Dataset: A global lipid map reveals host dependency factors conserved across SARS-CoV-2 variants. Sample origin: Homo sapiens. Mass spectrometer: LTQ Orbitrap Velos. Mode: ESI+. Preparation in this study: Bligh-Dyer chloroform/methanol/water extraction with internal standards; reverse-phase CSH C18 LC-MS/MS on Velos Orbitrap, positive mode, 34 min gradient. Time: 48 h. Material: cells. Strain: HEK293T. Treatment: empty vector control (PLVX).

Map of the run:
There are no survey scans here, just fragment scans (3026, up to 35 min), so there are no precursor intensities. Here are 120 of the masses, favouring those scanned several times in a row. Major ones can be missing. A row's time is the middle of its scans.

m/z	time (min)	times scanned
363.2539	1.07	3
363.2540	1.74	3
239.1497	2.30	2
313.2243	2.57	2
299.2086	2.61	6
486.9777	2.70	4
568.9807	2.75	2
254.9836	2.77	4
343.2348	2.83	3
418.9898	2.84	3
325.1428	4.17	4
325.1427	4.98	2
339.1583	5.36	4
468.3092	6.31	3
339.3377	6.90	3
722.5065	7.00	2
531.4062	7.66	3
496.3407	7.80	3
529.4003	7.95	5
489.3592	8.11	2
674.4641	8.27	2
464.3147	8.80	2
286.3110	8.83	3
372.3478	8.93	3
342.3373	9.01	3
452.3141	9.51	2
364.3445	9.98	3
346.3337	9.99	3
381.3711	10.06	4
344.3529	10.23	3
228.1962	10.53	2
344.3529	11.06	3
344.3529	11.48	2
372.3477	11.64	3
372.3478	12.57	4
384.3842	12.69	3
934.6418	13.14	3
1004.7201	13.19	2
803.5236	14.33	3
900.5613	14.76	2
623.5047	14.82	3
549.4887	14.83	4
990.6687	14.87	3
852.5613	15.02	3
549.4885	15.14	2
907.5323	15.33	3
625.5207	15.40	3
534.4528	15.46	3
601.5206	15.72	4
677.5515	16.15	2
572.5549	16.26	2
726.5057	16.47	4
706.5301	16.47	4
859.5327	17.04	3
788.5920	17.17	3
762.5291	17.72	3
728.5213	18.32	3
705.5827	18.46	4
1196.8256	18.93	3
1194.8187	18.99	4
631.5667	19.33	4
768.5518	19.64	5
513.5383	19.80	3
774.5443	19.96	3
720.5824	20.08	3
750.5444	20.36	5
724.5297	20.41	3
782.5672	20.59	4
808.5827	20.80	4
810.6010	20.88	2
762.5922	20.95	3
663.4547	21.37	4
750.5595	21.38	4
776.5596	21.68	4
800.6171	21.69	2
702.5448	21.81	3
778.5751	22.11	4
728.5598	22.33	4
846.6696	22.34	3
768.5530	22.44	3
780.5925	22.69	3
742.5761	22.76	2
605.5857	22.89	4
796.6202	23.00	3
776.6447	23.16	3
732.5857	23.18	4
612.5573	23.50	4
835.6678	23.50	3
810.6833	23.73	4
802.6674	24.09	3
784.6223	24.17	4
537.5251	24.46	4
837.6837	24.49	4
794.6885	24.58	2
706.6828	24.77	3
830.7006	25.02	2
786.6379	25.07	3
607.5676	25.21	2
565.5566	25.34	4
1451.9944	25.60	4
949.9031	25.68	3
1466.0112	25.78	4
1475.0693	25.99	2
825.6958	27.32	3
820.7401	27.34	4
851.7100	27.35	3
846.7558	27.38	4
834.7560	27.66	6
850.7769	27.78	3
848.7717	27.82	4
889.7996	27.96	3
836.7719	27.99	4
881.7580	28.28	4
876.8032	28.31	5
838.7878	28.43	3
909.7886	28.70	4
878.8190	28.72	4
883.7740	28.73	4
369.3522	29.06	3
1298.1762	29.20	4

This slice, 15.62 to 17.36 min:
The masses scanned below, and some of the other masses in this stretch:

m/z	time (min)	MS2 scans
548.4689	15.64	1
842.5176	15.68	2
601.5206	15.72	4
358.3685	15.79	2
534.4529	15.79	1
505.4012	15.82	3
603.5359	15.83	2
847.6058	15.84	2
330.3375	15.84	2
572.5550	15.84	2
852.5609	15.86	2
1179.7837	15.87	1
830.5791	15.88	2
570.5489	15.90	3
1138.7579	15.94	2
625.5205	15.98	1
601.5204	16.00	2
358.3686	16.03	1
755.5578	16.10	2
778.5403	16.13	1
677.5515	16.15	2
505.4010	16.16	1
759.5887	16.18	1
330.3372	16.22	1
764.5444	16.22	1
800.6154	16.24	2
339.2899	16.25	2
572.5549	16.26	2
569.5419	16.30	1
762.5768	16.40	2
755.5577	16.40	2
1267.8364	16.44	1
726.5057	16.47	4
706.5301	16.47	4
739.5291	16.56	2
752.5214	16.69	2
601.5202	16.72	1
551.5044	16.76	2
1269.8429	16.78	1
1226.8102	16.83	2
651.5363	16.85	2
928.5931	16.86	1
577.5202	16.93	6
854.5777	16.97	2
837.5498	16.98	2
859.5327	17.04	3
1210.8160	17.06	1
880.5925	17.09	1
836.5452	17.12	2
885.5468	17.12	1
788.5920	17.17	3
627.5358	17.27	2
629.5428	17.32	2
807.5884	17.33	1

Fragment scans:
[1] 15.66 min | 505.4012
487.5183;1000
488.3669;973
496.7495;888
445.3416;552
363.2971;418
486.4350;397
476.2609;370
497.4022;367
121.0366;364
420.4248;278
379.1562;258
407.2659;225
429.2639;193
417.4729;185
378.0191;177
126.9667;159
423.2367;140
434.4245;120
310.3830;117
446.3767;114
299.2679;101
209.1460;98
Ion formula probably C30H53N2O4+. This scan alone may not settle the call. Some main peaks are unassigned, so the spectrum may be mixed.

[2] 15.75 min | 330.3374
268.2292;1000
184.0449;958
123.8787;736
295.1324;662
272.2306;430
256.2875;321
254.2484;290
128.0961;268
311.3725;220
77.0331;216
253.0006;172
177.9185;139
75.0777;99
Ion formula probably C20H44NO2+. This scan alone may not settle the call. Some main peaks are unassigned, so the spectrum may be mixed.

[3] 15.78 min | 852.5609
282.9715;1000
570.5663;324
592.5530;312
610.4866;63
Ion formula probably C43H83NO13P+. This scan alone may not settle the call.

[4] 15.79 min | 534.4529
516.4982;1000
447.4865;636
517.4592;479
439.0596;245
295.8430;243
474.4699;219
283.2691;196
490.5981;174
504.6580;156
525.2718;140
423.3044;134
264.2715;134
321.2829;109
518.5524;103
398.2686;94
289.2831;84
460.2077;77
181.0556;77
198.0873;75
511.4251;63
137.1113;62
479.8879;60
Ion formula probably C33H60NO4+. This scan alone may not settle the call. Some main peaks are unassigned, so the spectrum may be mixed.

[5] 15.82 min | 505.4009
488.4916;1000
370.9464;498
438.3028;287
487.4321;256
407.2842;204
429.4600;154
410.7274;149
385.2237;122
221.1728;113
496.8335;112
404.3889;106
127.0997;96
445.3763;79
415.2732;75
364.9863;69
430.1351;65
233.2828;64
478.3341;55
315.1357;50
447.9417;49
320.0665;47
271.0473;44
Ion formula probably C30H53N2O4+. This scan alone may not settle the call. Some main peaks are unassigned, so the spectrum may be mixed.

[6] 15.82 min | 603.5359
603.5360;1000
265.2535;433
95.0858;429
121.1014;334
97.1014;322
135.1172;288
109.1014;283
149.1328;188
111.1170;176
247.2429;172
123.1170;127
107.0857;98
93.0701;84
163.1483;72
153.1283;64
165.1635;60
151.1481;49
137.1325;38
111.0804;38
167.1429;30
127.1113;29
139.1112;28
C39H71O4+; most likely C39H72O5 as [M+H-H2O]+. No structure assigned. Class: Glycerolipids.
Fragment ions:
- 603.5360 C39H71O4+ precursor
- 265.2535 C18H33O+
- 247.2429 C18H31+
- 167.1429 C11H19O+
- 165.1635 C12H21+
- 163.1483 C12H19+
- 153.1283 C10H17O+
- 151.1481 C11H19+
- 149.1328 C11H17+
- 139.1112 C9H15O+
- 137.1325 C10H17+
- 135.1172 C10H15+
- 127.1113 C8H15O+
- 123.1170 C9H15+
- 121.1014 C9H13+
- 111.1170 C8H15+
- 111.0804 C7H11O+
- 109.1014 C8H13+
- 107.0857 C8H11+
- 97.1014 C7H13+
- 95.0858 C7H11+
- 93.0701 C7H9+

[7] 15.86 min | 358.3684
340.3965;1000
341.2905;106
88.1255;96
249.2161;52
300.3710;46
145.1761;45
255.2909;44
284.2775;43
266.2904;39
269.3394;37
Ion formula probably C22H48NO2+. This scan alone may not settle the call. Some main peaks are unassigned, so the spectrum may be mixed.

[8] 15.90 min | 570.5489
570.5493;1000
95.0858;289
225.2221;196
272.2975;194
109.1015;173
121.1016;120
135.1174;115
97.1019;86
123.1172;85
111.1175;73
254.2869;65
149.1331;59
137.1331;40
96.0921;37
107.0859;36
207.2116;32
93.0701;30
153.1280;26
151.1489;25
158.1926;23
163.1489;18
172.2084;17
Low-mass fragments fit 163.1489 C12H19+, 153.1280 C10H17O+, 151.1489 C11H19+, 149.1331 C11H17+, 137.1331 C10H17+, 135.1174 C10H15+, 123.1172 C9H15+, 121.1016 C9H13+, 111.1175 C8H15+, 109.1015 C8H13+, 107.0859 C8H11+, 95.0858 C7H11+, 93.0701 C7H9+. No confident formula. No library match.

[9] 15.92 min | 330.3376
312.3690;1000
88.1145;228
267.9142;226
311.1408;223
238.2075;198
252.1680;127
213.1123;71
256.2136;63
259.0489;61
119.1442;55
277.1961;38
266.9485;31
Ion formula probably C20H44NO2+. This scan alone may not settle the call. Some main peaks are unassigned, so the spectrum may be mixed.

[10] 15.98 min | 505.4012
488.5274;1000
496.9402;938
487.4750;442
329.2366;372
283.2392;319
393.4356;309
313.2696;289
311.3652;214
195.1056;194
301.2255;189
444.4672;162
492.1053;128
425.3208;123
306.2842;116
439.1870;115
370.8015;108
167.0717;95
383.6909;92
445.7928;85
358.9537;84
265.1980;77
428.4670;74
Ion formula probably C30H53N2O4+. This scan alone may not settle the call. Some main peaks are unassigned, so the spectrum may be mixed.

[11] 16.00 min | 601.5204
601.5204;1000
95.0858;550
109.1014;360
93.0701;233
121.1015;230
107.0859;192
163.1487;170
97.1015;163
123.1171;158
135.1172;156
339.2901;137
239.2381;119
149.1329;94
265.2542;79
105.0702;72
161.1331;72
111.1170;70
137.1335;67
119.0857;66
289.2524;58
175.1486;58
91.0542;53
C39H69O4+; most likely C39H70O5 as [M+H-H2O]+. No structure assigned. Class: Glycerolipids.
Fragment ions:
- 601.5204 C39H69O4+ precursor
- 339.2901 C21H39O3+
- 289.2524 C20H33O+
- 239.2381 C16H31O+
- 175.1486 C13H19+
- 163.1487 C12H19+
- 161.1331 C12H17+
- 149.1329 C11H17+
- 137.1335 C10H17+
- 135.1172 C10H15+
- 123.1171 C9H15+
- 121.1015 C9H13+
- 119.0857 C9H11+
- 111.1170 C8H15+
- 109.1014 C8H13+
- 107.0859 C8H11+
- 105.0702 C8H9+
- 97.1015 C7H13+
- 95.0858 C7H11+
- 93.0701 C7H9+
- 91.0542 C7H7+

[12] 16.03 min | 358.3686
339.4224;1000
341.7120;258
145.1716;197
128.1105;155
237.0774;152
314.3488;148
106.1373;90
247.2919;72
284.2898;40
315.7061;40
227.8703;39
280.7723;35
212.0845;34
Ion formula probably C22H48NO2+. This scan alone may not settle the call.

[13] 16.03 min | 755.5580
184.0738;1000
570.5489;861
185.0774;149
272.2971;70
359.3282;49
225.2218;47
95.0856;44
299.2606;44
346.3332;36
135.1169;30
Tentative formulas, best first: C45H75N2O7+, score 0.23. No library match.

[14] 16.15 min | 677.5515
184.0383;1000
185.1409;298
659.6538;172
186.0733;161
Ion formula probably C45H73O4+. This scan alone may not settle the call. Some main peaks are unassigned, so the spectrum may be mixed.

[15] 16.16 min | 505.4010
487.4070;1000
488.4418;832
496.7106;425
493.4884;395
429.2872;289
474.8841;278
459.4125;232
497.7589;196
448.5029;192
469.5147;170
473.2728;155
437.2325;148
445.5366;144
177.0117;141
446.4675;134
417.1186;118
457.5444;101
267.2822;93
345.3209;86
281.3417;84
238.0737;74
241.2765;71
Ion formula probably C30H53N2O4+. This scan alone may not settle the call. Some main peaks are unassigned, so the spectrum may be mixed.

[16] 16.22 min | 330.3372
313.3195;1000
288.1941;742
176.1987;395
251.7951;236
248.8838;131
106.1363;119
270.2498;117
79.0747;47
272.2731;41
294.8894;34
Ion formula probably C20H44NO2+. Some main peaks are unassigned, so the spectrum may be mixed.

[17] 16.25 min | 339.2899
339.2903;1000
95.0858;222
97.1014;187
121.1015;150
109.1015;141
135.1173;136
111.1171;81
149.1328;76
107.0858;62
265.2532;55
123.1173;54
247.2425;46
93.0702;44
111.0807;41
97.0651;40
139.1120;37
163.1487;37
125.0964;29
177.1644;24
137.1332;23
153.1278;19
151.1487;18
Composition C21H39O3+; not identified further.
Fragment ions:
- 339.2903 C21H39O3+ precursor
- 265.2532 C18H33O+ (C3H6O2 lost)
- 247.2425 C18H31+ (C3H8O3 lost)
- 177.1644 C13H21+ (C8H18O3 lost)
- 163.1487 C12H19+ (C9H20O3 lost)
- 153.1278 C10H17O+ (C11H22O2 lost)
- 151.1487 C11H19+ (C10H20O3 lost)
- 149.1328 C11H17+ (C10H22O3 lost)
- 139.1120 C9H15O+
- 137.1332 C10H17+
- 135.1173 C10H15+
- 125.0964 C8H13O+
- 123.1173 C9H15+
- 121.1015 C9H13+
- 111.1171 C8H15+
- 111.0807 C7H11O+
- 109.1015 C8H13+
- 107.0858 C8H11+
- 97.1014 C7H13+
- 97.0651 C6H9O+
- 95.0858 C7H11+
- 93.0702 C7H9+

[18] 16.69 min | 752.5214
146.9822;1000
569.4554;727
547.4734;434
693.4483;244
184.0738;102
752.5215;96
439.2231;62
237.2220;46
C40H76NNaO8P+; most likely C40H76NO8P as [M+Na]+. No structure assigned. Class: Glycerophospholipids.
Fragment ions:
- 752.5215 C40H76NNaO8P+ precursor
- 693.4483 C37H67NaO8P+ (C3H9N lost)
- 547.4734 C35H63O4+
- 439.2231 C21H37NaO6P+
- 237.2220 C16H29O+
- 146.9822 C2H5NaO4P+

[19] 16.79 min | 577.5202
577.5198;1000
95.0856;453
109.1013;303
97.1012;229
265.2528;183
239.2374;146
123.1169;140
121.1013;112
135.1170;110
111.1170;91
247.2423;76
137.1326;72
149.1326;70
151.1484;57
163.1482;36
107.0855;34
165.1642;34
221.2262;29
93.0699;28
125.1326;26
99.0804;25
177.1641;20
Composition C37H69O4+; not identified further. Class: Glycerolipids.
Fragment ions:
- 577.5198 C37H69O4+ precursor
- 265.2528 C18H33O+
- 247.2423 C18H31+
- 239.2374 C16H31O+
- 221.2262 C16H29+
- 177.1641 C13H21+
- 165.1642 C12H21+
- 163.1482 C12H19+
- 151.1484 C11H19+
- 149.1326 C11H17+
- 137.1326 C10H17+
- 135.1170 C10H15+
- 125.1326 C9H17+
- 123.1169 C9H15+
- 121.1013 C9H13+
- 111.1170 C8H15+
- 109.1013 C8H13+
- 107.0855 C8H11+
- 99.0804 C6H11O+
- 97.1012 C7H13+
- 95.0856 C7H11+
- 93.0699 C7H9+

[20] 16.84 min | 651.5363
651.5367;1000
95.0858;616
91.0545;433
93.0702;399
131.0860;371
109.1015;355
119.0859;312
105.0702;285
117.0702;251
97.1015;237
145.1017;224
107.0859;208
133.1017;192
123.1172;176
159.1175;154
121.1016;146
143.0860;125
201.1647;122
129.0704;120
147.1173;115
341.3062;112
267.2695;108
C43H71O4+; most likely C43H72O5 as [M+H-H2O]+. No structure assigned. Class: Glycerolipids.
Fragment ions:
- 651.5367 C43H71O4+ precursor
- 341.3062 C21H41O3+
- 267.2695 C18H35O+
- 201.1647 C15H21+
- 159.1175 C12H15+
- 147.1173 C11H15+
- 145.1017 C11H13+
- 143.0860 C11H11+
- 133.1017 C10H13+
- 131.0860 C10H11+
- 129.0704 C10H9+
- 123.1172 C9H15+
- 121.1016 C9H13+
- 119.0859 C9H11+
- 117.0702 C9H9+
- 109.1015 C8H13+
- 107.0859 C8H11+
- 105.0702 C8H9+
- 97.1015 C7H13+
- 95.0858 C7H11+
- 93.0702 C7H9+
- 91.0545 C7H7+

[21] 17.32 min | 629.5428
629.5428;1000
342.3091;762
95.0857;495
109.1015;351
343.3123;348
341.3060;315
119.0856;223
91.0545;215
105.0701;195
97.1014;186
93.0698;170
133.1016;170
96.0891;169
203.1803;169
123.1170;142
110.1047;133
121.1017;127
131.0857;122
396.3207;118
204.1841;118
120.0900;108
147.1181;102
Low-mass fragments fit 133.1016 C10H13+, 131.0857 C10H11+, 123.1170 C9H15+, 121.1017 C9H13+, 119.0856 C9H11+, 109.1015 C8H13+, 105.0701 C8H9+, 97.1014 C7H13+, 95.0857 C7H11+, 93.0698 C7H9+, 91.0545 C7H7+. Possible markers: 91.0545 (benzyl or tropylium). No confident formula. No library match.

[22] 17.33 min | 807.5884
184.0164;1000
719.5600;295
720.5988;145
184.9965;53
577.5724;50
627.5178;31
Probably PC 34:2;O2, C42H80NO10P, as [M+NH4]+. This scan alone may not settle the call.
Fragment ions:
- 184.9965 C2H6N2O6P+
- 184.0164 C7H7NO3P+

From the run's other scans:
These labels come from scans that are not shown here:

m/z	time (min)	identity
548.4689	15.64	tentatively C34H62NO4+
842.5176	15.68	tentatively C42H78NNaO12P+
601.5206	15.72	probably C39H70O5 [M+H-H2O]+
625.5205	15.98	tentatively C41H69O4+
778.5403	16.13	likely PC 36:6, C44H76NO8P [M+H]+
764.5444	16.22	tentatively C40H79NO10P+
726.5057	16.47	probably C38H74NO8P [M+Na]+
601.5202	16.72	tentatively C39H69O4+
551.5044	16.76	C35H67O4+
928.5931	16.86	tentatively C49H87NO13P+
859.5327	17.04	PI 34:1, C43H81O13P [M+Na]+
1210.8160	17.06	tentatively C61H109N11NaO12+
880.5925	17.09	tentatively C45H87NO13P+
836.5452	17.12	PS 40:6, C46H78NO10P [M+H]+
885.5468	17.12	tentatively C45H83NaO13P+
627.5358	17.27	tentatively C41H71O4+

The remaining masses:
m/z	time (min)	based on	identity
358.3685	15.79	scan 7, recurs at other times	tentatively C22H48NO2+ (the spectrum may be mixed) (perhaps background, or a peak's tail)
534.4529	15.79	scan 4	tentatively C33H60NO4+ (the spectrum may be mixed)
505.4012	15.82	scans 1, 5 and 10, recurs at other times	tentatively C30H53N2O4+ (the spectrum may be mixed) (perhaps background, or a peak's tail)
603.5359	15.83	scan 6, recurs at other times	probably C39H72O5 [M+H-H2O]+ (perhaps background, or a peak's tail)
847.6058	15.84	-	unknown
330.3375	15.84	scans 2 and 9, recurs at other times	tentatively C20H44NO2+ (the spectrum may be mixed) (perhaps background, or a peak's tail)
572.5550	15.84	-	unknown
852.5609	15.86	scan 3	tentatively C43H83NO13P+
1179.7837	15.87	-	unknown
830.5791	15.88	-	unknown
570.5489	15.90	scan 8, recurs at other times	unknown (perhaps background, or a peak's tail)
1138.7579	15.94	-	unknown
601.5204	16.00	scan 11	probably C39H70O5 [M+H-H2O]+
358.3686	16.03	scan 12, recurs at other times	tentatively C22H48NO2+ (perhaps background, or a peak's tail)
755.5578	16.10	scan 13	unknown
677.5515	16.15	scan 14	tentatively C45H73O4+ (the spectrum may be mixed)
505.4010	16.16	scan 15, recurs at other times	tentatively C30H53N2O4+ (the spectrum may be mixed) (perhaps background, or a peak's tail)
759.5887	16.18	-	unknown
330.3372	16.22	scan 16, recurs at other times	tentatively C20H44NO2+ (the spectrum may be mixed) (perhaps background, or a peak's tail)
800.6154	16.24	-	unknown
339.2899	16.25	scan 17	C21H39O3+
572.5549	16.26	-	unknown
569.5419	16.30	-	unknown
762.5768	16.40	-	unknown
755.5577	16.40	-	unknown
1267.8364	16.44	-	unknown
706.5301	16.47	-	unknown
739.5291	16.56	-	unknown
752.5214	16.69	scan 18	probably C40H76NO8P [M+Na]+
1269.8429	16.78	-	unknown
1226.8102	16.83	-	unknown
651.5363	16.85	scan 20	probably C43H72O5 [M+H-H2O]+
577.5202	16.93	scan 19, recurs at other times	C37H69O4+ (perhaps background, or a peak's tail)
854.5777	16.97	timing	probably [M+NH4]+ of the molecule that gives 859.5327 (PI 34:1)
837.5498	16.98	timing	probably [M+H]+ of the molecule that gives 859.5327 (PI 34:1)
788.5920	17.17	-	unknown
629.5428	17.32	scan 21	unknown
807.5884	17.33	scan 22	likely PC 34:2;O2, C42H80NO10P [M+NH4]+

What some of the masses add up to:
- At 17.04 min, 3 masses probably come from one molecule, PI 34:1 (C43H81O13P): 859.5327 [M+Na]+, 837.5498 [M+H]+ and 854.5777 [M+NH4]+.